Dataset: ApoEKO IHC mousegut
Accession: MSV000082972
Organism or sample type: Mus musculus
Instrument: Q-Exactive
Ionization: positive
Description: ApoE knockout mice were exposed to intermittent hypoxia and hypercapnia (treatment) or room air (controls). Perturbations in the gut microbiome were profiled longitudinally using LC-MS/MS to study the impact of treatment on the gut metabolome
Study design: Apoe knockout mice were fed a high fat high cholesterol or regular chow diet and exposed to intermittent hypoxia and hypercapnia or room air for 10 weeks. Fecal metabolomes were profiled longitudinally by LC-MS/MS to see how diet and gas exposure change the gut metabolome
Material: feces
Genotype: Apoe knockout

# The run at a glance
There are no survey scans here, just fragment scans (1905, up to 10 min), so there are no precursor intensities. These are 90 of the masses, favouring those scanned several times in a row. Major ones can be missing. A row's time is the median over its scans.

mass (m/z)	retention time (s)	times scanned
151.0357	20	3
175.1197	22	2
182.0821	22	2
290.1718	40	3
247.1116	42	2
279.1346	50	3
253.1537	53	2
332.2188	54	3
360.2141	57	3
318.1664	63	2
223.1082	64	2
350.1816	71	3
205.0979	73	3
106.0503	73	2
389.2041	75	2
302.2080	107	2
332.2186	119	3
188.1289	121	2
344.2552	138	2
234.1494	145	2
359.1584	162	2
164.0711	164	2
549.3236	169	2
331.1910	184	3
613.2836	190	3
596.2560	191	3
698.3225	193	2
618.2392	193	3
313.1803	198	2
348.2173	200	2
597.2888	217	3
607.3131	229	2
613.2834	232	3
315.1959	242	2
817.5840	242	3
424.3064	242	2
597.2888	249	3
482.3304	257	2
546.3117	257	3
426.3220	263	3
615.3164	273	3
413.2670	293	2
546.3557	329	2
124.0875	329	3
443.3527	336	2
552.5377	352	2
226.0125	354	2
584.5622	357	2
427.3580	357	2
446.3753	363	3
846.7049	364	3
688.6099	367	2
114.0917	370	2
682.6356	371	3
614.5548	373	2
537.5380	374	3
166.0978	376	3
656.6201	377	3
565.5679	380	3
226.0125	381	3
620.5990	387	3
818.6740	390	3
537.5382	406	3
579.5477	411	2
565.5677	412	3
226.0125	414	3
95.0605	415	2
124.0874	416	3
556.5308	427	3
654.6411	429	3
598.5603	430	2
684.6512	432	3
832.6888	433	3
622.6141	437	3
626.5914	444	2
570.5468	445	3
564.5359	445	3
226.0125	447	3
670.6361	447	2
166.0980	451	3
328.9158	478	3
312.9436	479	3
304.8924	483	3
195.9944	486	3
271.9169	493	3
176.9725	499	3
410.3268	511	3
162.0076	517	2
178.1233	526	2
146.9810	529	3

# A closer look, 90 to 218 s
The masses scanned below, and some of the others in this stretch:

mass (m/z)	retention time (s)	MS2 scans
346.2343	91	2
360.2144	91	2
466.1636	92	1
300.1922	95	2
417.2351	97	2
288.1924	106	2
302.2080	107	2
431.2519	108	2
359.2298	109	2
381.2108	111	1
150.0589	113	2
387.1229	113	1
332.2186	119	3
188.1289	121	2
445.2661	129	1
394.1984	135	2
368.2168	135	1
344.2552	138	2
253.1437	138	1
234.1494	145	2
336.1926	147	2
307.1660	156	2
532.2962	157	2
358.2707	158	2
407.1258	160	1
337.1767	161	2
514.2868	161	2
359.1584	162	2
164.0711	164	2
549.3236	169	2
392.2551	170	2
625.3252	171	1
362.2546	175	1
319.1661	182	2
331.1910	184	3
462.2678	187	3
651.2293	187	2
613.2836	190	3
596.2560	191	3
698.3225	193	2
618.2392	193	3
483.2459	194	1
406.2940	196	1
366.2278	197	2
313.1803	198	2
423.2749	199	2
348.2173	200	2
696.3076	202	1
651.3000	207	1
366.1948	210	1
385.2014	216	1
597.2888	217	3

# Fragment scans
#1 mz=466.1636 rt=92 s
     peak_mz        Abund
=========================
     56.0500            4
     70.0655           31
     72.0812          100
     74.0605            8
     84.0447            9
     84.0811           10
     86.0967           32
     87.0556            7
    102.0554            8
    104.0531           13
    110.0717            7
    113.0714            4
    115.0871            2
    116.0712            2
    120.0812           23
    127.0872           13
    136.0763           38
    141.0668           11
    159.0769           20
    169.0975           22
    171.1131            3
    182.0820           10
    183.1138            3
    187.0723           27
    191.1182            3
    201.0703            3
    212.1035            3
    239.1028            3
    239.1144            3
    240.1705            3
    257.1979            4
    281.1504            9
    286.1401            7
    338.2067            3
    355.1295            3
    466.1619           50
Fragments with one fitting formula: 169.0975 C8H13N2O2+, 159.0769 C6H11N2O3+, 141.0668 C6H9N2O2+, 136.0763 C8H10NO+, 127.0872 C6H11N2O+, 120.0812 C8H10N+, 110.0717 C5H8N3+, 102.0554 C4H8NO2+, 87.0556 C3H7N2O+, 86.0967 C5H12N+, 84.0811 C5H10N+, 84.0447 C4H6NO+, 74.0605 C3H8NO+, 72.0812 C4H10N+, 70.0655 C4H8N+.

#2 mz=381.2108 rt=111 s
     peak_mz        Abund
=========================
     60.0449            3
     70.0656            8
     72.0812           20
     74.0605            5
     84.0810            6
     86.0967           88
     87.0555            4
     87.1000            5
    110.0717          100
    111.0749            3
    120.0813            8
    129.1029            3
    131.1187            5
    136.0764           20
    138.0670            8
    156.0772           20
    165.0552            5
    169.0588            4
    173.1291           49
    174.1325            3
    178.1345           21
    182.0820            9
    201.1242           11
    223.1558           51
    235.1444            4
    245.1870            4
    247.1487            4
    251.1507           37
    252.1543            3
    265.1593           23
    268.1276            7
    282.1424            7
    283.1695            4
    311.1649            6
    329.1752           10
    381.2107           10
Ion C16H30N4NaO5+, likely [M+Na]+ of C16H30N4O5; structure open. (p = 0.75).
Assigned peaks:
70.0656: C4H8N+
72.0812: C4H10N+
74.0605: C3H8NO+
84.0810: C5H10N+
86.0967: C5H12N+
87.0555: C3H7N2O+
110.0717: C5H8N3+
120.0813: C8H10N+
131.1187: C6H15N2O+
136.0764: C8H10NO+
138.0670: C6H8N3O+
156.0772: C6H10N3O2+
165.0552: C9H9O3+
173.1291: C8H17N2O2+
178.1345: C10H16N3+
182.0820: C9H12NO3+
201.1242: C9H17N2O3+
223.1558: C11H19N4O+
251.1507: C12H19N4O2+
268.1276: C10H19N3NaO4+
282.1424: C11H21N3NaO4+ (C5H9NO lost)
381.2107: C16H30N4NaO5+ (precursor)
Structure candidates for C16H30N4O5 [M+Na]+, most likely first:
Ile-Gln-Val, CCC(C)C(N)C(=O)NC(CCC(N)=O)C(=O)NC(C(=O)O)C(C)C (14%)
Leu-Gln-Val, CC(C)CC(N)C(=O)NC(CCC(N)=O)C(=O)NC(C(=O)O)C(C)C (3%)
none of these (83%)

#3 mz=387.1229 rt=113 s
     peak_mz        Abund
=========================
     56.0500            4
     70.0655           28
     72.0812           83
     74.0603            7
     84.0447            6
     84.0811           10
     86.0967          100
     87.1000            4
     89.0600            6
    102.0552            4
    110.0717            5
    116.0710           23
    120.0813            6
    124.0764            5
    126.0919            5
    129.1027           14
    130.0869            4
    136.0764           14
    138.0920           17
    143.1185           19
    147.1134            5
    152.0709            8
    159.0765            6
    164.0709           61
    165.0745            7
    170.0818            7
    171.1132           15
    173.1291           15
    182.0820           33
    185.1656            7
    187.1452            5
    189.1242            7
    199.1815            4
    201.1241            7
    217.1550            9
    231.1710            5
Ranked ion formulas (unconfirmed): C16H23N2O7S+, score 0.73. If right, neutral C16H22N2O7S, [M+H]+. Under C16H23N2O7S+: assigned ions: 201.1241 C9H17N2O3+, 189.1242 C8H17N2O3+, 187.1452 C9H19N2O2+, 182.0820 C9H12NO3+, 173.1291 C8H17N2O2+, 171.1132 C8H15N2O2+, 170.0818 C8H12NO3+, 164.0709 C9H10NO2+, 159.0765 C6H11N2O3+, 152.0709 C8H10NO2+, 147.1134 C6H15N2O2+, 143.1185 C7H15N2O+, 138.0920 C8H12NO+, 136.0764 C8H10NO+, 130.0869 C6H12NO2+, 129.1027 C6H13N2O+, 126.0919 C7H12NO+, 124.0764 C7H10NO+, 120.0813 C8H10N+, 116.0710 C5H10NO2+, 102.0552 C4H8NO2+, 89.0600 C4H9O2+, 86.0967 C5H12N+, 84.0811 C5H10N+, 84.0447 C4H6NO+, 74.0603 C3H8NO+, 72.0812 C4H10N+, 70.0655 C4H8N+, 56.0500 C3H6N+.

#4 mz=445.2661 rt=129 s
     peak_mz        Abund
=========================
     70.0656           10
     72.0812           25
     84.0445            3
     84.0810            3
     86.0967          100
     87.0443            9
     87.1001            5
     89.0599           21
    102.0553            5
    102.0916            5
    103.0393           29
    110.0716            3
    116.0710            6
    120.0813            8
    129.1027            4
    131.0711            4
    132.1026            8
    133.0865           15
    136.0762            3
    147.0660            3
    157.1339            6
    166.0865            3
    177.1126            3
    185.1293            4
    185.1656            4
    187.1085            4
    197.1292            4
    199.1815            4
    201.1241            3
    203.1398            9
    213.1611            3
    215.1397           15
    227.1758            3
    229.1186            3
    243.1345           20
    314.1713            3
Ion C20H37N4O7+, likely [M+H]+ of C20H36N4O7; structure open. (p = 0.90).
Assigned peaks:
70.0656: C4H8N+
72.0812: C4H10N+
86.0967: C5H12N+
87.0443: C4H7O2+
89.0599: C4H9O2+
102.0553: C4H8NO2+
102.0916: C5H12NO+
103.0393: C4H7O3+
116.0710: C5H10NO2+
120.0813: C8H10N+
129.1027: C6H13N2O+
132.1026: C6H14NO2+
133.0865: C6H13O3+
157.1339: C8H17N2O+
187.1085: C8H15N2O3+
197.1292: C10H17N2O2+
199.1815: C11H23N2O+
203.1398: C9H19N2O3+
215.1397: C10H19N2O3+
243.1345: C11H19N2O4+

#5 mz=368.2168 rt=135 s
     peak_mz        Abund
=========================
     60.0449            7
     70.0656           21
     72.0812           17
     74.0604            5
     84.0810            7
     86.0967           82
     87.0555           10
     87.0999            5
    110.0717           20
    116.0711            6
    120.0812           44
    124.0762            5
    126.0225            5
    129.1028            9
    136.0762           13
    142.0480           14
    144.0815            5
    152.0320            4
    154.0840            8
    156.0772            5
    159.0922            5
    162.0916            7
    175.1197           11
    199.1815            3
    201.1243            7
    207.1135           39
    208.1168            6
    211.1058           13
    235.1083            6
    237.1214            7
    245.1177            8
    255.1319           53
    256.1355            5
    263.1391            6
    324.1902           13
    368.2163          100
Fragments with one fitting formula: 159.0922 C10H11N2+, 156.0772 C6H10N3O2+, 144.0815 C10H10N+, 136.0762 C8H10NO+, 129.1028 C6H13N2O+, 124.0762 C7H10NO+, 120.0812 C8H10N+, 116.0711 C5H10NO2+, 110.0717 C5H8N3+, 87.0555 C3H7N2O+, 86.0967 C5H12N+, 84.0810 C5H10N+, 74.0604 C3H8NO+, 72.0812 C4H10N+, 70.0656 C4H8N+, 60.0449 C2H6NO+.

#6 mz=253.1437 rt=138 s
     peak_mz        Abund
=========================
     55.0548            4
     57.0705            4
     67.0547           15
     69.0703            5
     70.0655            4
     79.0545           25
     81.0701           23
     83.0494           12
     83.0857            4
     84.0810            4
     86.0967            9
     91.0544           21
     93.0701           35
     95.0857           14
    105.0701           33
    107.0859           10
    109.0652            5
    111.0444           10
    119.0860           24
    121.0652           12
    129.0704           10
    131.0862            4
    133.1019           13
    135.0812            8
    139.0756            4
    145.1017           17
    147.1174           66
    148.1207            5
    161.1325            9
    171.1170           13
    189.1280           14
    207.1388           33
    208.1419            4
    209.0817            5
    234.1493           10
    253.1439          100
Precursor loses CH2O2 to 207.1388, CH2O2 + H2O to 189.1280, C6H10O4 to 107.0859. Fragments with one fitting formula: 161.1325 C12H17+, 147.1174 C11H15+, 145.1017 C11H13+, 135.0812 C9H11O+, 133.1019 C10H13+, 131.0862 C10H11+, 121.0652 C8H9O+, 119.0860 C9H11+, 111.0444 C6H7O2+, 109.0652 C7H9O+, 107.0859 C8H11+, 105.0701 C8H9+, 95.0857 C7H11+, 93.0701 C7H9+, 91.0544 C7H7+, 86.0967 C5H12N+, 84.0810 C5H10N+, 83.0857 C6H11+, 83.0494 C5H7O+, 81.0701 C6H9+, 79.0545 C6H7+, 70.0655 C4H8N+, 69.0703 C5H9+, 67.0547 C5H7+, 57.0705 C4H9+, 55.0548 C4H7+.

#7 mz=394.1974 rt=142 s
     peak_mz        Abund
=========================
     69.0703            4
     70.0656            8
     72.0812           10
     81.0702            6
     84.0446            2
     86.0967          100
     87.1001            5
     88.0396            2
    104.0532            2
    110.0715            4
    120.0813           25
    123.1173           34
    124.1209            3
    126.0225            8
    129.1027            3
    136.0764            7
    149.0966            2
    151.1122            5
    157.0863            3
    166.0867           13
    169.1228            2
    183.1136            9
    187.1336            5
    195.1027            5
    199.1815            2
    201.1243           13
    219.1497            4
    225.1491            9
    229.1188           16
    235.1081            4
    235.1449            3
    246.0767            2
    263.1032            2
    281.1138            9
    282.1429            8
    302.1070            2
Ion C19H28N3O6+, likely [M+H]+ of C19H27N3O6; structure open. (p = 0.95).
Assigned peaks:
70.0656: C4H8N+
72.0812: C4H10N+
81.0702: C6H9+
86.0967: C5H12N+
120.0813: C8H10N+
123.1173: C9H15+
136.0764: C8H10NO+
151.1122: C10H15O+
166.0867: C9H12NO2+
183.1136: C9H15N2O2+
187.1336: C10H19O3+
195.1027: C11H15O3+
201.1243: C9H17N2O3+
225.1491: C13H21O3+
229.1188: C10H17N2O4+
281.1138: C13H17N2O5+

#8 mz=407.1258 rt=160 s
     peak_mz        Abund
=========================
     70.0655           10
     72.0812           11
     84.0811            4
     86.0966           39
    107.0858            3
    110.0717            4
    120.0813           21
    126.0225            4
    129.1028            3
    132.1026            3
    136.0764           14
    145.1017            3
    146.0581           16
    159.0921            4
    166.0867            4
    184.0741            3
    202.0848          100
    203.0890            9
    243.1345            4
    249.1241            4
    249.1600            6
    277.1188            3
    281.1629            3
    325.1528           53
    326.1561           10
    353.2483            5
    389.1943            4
Fragments with one fitting formula: 136.0764 C8H10NO+, 120.0813 C8H10N+, 86.0966 C5H12N+, 72.0812 C4H10N+, 70.0655 C4H8N+.

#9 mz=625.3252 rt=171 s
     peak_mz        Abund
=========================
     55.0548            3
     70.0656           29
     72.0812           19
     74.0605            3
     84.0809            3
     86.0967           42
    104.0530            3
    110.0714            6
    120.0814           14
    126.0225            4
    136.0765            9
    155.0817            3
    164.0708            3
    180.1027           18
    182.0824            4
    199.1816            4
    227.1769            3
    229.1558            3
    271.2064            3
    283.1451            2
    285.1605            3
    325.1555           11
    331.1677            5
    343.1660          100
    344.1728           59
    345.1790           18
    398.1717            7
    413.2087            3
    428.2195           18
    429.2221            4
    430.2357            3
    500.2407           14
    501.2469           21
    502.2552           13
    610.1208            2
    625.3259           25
Tentative composition C33H45N4O8+. This ion alone may not settle the call. (p = 0.83).
Assigned peaks:
70.0656: C4H8N+
72.0812: C4H10N+
86.0967: C5H12N+
110.0714: C5H8N3+
120.0814: C8H10N+
136.0765: C8H10NO+
180.1027: C10H14NO2+
199.1816: C11H23N2O+
325.1555: C19H21N2O3+
343.1660: C19H23N2O4+
344.1728: C16H26NO7+
398.1717: C21H24N3O5+
428.2195: C23H30N3O5+
500.2407: C26H34N3O7+
501.2469: C26H35N3O7+•
502.2552: C26H36N3O7+
625.3259: C33H45N4O8+ (precursor)

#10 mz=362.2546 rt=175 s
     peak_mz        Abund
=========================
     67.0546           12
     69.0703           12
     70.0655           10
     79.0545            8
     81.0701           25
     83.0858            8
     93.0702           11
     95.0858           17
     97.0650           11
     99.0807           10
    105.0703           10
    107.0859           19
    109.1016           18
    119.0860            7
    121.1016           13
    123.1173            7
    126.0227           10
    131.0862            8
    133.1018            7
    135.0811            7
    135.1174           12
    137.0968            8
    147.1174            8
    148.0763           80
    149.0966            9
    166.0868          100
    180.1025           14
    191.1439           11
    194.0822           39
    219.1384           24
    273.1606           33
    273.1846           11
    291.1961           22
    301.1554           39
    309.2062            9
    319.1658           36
Composition C18H36NO6+; not identified further. This scan alone may not settle the call. (p = 0.97).
Assigned peaks:
67.0546: C5H7+
69.0703: C5H9+
79.0545: C6H7+
81.0701: C6H9+
83.0858: C6H11+
93.0702: C7H9+
95.0858: C7H11+
97.0650: C6H9O+
99.0807: C6H11O+
105.0703: C8H9+
107.0859: C8H11+
109.1016: C8H13+
119.0860: C9H11+
121.1016: C9H13+
123.1173: C9H15+
131.0862: C10H11+
133.1018: C10H13+
135.0811: C9H11O+
135.1174: C10H15+
137.0968: C9H13O+
147.1174: C11H15+
149.0966: C10H13O+
166.0868: C9H12NO2+
180.1025: C10H14NO2+
191.1439: C13H19O+
194.0822: C10H12NO3+
291.1961: C18H27O3+
309.2062: C18H29O4+ (2 H2O + NH3 lost)

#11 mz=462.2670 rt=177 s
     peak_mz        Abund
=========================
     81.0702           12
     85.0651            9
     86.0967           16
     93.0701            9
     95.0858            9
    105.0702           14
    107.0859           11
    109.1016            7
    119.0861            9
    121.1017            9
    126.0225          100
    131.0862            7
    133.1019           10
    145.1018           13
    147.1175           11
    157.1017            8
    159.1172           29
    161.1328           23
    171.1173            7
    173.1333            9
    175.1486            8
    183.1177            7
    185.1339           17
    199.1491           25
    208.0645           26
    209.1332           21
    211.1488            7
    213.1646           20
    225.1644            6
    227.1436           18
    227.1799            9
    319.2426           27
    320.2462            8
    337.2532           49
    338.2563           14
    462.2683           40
Tentative composition C26H40NO4S+. May be an in-source fragment. (p = 0.64).
Assigned peaks:
81.0702: C6H9+
85.0651: C5H9O+
86.0967: C5H12N+
93.0701: C7H9+
95.0858: C7H11+
105.0702: C8H9+
107.0859: C8H11+
109.1016: C8H13+
119.0861: C9H11+
121.1017: C9H13+
126.0225: C2H8NO3S+
131.0862: C10H11+
133.1019: C10H13+
145.1018: C11H13+
147.1175: C11H15+
157.1017: C12H13+
159.1172: C12H15+
161.1328: C12H17+
171.1173: C13H15+
173.1333: C13H17+
175.1486: C13H19+
183.1177: C14H15+
185.1339: C14H17+
199.1491: C15H19+
208.0645: C7H14NO4S+
209.1332: C16H17+
211.1488: C16H19+
213.1646: C16H21+
225.1644: C17H21+
227.1436: C16H19O+
227.1799: C17H23+
319.2426: C24H31+
337.2532: C24H33O+
462.2683: C26H40NO4S+ (precursor)

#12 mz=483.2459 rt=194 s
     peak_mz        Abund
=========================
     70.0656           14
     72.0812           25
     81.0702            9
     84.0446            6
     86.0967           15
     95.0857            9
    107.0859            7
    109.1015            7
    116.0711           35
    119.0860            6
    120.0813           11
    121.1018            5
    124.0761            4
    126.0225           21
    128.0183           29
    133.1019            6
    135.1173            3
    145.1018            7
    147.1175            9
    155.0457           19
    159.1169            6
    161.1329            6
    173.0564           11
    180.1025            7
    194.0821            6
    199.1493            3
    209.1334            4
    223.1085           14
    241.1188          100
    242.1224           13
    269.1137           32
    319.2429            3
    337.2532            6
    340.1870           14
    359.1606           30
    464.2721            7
Fragments with one fitting formula: 173.0564 C6H9N2O4+, 161.1329 C12H17+, 159.1169 C12H15+, 155.0457 C6H7N2O3+, 147.1175 C11H15+, 145.1018 C11H13+, 133.1019 C10H13+, 121.1018 C9H13+, 120.0813 C8H10N+, 119.0860 C9H11+, 116.0711 C5H10NO2+, 109.1015 C8H13+, 107.0859 C8H11+, 95.0857 C7H11+, 86.0967 C5H12N+, 84.0446 C4H6NO+, 81.0702 C6H9+, 72.0812 C4H10N+, 70.0656 C4H8N+. Ranked ion formulas (unconfirmed): C22H35N4O8+, score 0.11.

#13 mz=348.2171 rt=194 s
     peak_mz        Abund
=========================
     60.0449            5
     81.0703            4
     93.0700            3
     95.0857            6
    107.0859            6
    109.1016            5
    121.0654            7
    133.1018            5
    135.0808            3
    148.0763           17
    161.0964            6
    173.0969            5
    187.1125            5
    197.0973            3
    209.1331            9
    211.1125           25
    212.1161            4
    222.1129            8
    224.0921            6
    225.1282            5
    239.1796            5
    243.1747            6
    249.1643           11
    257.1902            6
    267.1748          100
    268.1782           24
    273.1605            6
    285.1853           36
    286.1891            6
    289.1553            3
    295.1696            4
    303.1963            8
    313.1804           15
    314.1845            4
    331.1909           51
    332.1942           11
Ion C20H30NO4+, likely [M+NH4]+ of C20H26O4; structure open. (p = 0.89).
Assigned peaks:
95.0857: C7H11+
107.0859: C8H11+
109.1016: C8H13+
121.0654: C8H9O+
133.1018: C10H13+
161.0964: C11H13O+
173.0969: C12H13O+
187.1125: C13H15O+
222.1129: C12H16NO3+
224.0921: C11H14NO4+
239.1796: C18H23+
243.1747: C17H23O+
249.1643: C19H21+
257.1902: C18H25O+ (C2H5NO3 lost)
267.1748: C19H23O+
285.1853: C19H25O2+ (CH5NO2 lost)
303.1963: C19H27O3+ (CH3NO lost)
313.1804: C20H25O3+ (H2O + NH3 lost)
331.1909: C20H27O4+ (NH3 lost)

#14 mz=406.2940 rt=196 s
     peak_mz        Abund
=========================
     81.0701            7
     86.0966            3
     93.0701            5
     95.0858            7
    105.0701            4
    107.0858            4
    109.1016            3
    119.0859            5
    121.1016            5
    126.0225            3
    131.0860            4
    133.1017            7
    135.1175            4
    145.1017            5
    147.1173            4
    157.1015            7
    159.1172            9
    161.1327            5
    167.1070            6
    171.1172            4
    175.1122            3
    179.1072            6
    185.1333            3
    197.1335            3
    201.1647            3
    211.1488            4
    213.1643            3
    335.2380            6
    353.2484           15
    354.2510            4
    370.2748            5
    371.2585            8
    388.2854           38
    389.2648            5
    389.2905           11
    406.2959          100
Precursor loses H2O + NH3 to 371.2585. Fragments with one fitting formula: 171.1172 C13H15+, 161.1327 C12H17+, 159.1172 C12H15+, 157.1015 C12H13+, 147.1173 C11H15+, 145.1017 C11H13+, 135.1175 C10H15+, 133.1017 C10H13+, 131.0860 C10H11+, 121.1016 C9H13+, 119.0859 C9H11+, 109.1016 C8H13+, 107.0858 C8H11+, 105.0701 C8H9+, 95.0858 C7H11+, 93.0701 C7H9+, 86.0966 C5H12N+, 81.0701 C6H9+.

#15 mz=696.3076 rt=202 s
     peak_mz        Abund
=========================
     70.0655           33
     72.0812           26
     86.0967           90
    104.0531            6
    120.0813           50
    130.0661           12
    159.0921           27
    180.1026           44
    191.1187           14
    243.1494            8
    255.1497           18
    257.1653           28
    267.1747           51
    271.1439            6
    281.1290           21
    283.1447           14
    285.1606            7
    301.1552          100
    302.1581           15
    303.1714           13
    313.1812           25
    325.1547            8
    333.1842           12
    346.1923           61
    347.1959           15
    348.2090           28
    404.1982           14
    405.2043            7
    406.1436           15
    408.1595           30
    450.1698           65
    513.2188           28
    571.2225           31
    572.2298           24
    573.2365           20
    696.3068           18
Ion C35H46N5O8S+, likely [M+H]+ of C35H45N5O8S; structure open. (p = 0.75). Likely class: Tetrapyrroles and derivatives.
Assigned peaks:
70.0655: C4H8N+
72.0812: C4H10N+
86.0967: C5H12N+
104.0531: C4H10NS+
120.0813: C8H10N+
130.0661: C9H8N+
159.0921: C10H11N2+
180.1026: C10H14NO2+
191.1187: C11H15N2O+
243.1494: C15H19N2O+
257.1653: C16H21N2O+
303.1714: C17H23N2O3+
348.2090: C22H26N3O+
406.1436: C19H24N3O5S+
450.1698: C21H28N3O6S+
571.2225: C28H35N4O7S+
572.2298: C33H34NO8+
573.2365: C31H33N4O7+
696.3068: C35H46N5O8S+ (precursor)

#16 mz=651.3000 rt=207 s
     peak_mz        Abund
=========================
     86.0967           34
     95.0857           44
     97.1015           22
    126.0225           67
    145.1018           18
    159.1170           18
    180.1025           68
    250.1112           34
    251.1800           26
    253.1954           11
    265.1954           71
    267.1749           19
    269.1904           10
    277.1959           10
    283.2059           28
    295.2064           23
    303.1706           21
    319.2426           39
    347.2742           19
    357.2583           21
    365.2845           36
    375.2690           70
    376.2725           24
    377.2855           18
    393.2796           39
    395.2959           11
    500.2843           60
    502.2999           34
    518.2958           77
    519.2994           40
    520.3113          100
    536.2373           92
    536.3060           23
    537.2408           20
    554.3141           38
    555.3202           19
Fragments with one fitting formula: 159.1170 C12H15+, 145.1018 C11H13+, 97.1015 C7H13+, 95.0857 C7H11+, 86.0967 C5H12N+.

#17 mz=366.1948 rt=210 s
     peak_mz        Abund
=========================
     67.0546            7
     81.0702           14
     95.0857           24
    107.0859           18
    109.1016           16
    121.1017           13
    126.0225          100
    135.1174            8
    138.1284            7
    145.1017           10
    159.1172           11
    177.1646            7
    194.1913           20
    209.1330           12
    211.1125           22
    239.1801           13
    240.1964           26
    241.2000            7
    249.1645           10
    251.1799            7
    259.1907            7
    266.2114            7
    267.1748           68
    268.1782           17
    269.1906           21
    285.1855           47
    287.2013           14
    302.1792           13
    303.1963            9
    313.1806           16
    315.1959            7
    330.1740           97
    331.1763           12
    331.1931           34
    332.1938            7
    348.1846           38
Probably not a sample metabolite as such: calcium adduct ion, CaC18H32NO4+. (p = 0.51)

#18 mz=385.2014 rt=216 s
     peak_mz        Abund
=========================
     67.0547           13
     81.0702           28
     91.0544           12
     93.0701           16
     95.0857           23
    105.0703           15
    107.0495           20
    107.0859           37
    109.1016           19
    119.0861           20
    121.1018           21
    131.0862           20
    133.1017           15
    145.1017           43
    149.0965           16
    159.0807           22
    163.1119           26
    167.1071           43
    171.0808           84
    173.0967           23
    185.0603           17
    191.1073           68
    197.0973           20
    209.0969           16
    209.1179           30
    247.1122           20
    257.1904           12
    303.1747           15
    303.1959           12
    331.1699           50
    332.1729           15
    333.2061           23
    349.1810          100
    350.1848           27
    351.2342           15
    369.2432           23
Tentative composition C23H29O5+. (p = 0.90).
Assigned peaks:
67.0547: C5H7+
81.0702: C6H9+
91.0544: C7H7+
93.0701: C7H9+
95.0857: C7H11+
105.0703: C8H9+
107.0495: C7H7O+
107.0859: C8H11+
109.1016: C8H13+
119.0861: C9H11+
121.1018: C9H13+
131.0862: C10H11+
133.1017: C10H13+
145.1017: C11H13+
149.0965: C10H13O+
159.0807: C11H11O+
163.1119: C11H15O+
167.1071: C10H15O2+
171.0808: C12H11O+
173.0967: C12H13O+
185.0603: C12H9O2+
191.1073: C12H15O2+
197.0973: C14H13O+
209.0969: C15H13O+
209.1179: C12H17O3+
257.1904: C18H25O+
303.1747: C22H23O+
303.1959: C19H27O3+ (C4H2O2 lost)
331.1699: C23H23O2+ (3 H2O lost)
349.1810: C23H25O3+ (2 H2O lost)

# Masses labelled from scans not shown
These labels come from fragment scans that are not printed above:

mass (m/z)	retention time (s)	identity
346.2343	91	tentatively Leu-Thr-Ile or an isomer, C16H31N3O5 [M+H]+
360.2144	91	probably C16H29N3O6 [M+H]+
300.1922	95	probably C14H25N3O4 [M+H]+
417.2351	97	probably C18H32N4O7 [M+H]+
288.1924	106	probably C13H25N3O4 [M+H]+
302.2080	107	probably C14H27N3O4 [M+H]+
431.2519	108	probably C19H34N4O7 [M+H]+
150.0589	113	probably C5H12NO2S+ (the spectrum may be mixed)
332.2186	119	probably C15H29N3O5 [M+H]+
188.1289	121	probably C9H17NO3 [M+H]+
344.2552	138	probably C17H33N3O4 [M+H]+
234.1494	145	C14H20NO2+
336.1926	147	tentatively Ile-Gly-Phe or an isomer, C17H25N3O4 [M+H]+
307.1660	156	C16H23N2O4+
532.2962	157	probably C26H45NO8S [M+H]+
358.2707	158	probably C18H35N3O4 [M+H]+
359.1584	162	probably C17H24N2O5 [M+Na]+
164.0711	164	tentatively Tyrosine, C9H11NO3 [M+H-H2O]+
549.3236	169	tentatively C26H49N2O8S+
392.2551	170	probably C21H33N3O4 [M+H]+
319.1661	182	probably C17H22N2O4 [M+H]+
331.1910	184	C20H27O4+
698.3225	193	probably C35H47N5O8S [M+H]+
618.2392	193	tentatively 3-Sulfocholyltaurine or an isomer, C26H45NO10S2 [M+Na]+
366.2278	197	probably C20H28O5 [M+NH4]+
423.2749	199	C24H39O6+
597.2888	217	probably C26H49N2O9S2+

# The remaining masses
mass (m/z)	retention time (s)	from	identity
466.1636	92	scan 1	not assigned
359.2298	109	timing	probably [M+H]+ of the molecule that gives 381.2108 (C16H30N4O5)
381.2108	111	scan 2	probably C16H30N4O5 [M+Na]+
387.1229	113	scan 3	not assigned
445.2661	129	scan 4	probably C20H36N4O7 [M+H]+
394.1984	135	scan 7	probably C19H27N3O6 [M+H]+
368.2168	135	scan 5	not assigned
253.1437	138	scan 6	not assigned
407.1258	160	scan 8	not assigned
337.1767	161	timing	probably [M+H]+ of the molecule that gives 359.1584 (C17H24N2O5)
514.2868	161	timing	probably [M+H-H2O]+ of the molecule that gives 532.2962 (C26H45NO8S)
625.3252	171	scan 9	tentatively C33H45N4O8+
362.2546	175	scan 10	probably C18H36NO6+
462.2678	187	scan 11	tentatively C26H40NO4S+
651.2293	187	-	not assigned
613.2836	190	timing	probably [M+NH4]+ of the molecule that gives 618.2392 (tentatively 3-Sulfocholyltaurine or an isomer)
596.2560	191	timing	probably [M+H]+ of the molecule that gives 618.2392 (tentatively 3-Sulfocholyltaurine or an isomer)
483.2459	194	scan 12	not assigned
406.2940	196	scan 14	not assigned
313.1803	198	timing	probably [M+H-2H2O]+ of the molecule that gives 366.2278 (C20H28O5)
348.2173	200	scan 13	probably C20H26O4 [M+NH4]+
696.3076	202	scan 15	probably C35H45N5O8S [M+H]+
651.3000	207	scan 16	not assigned
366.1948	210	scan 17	probably a calcium adduct ion
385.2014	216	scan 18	tentatively C23H29O5+

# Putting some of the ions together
- At 111 s, 2 masses probably come from one molecule, C16H30N4O5: 381.2108 [M+Na]+ and 359.2298 [M+H]+.
- At 157 s, 2 masses probably come from one molecule, C26H45NO8S: 532.2962 [M+H]+ and 514.2868 [M+H-H2O]+.
- At 162 s, 2 masses probably come from one molecule, C17H24N2O5: 359.1584 [M+Na]+ and 337.1767 [M+H]+.
- At 193 s, 3 masses probably come from one molecule, tentatively 3-Sulfocholyltaurine or an isomer (C26H45NO10S2): 618.2392 [M+Na]+, 596.2560 [M+H]+ and 613.2836 [M+NH4]+.
- At 197 s, 2 masses probably come from one molecule, C20H28O5: 366.2278 [M+NH4]+ and 313.1803 [M+H-2H2O]+.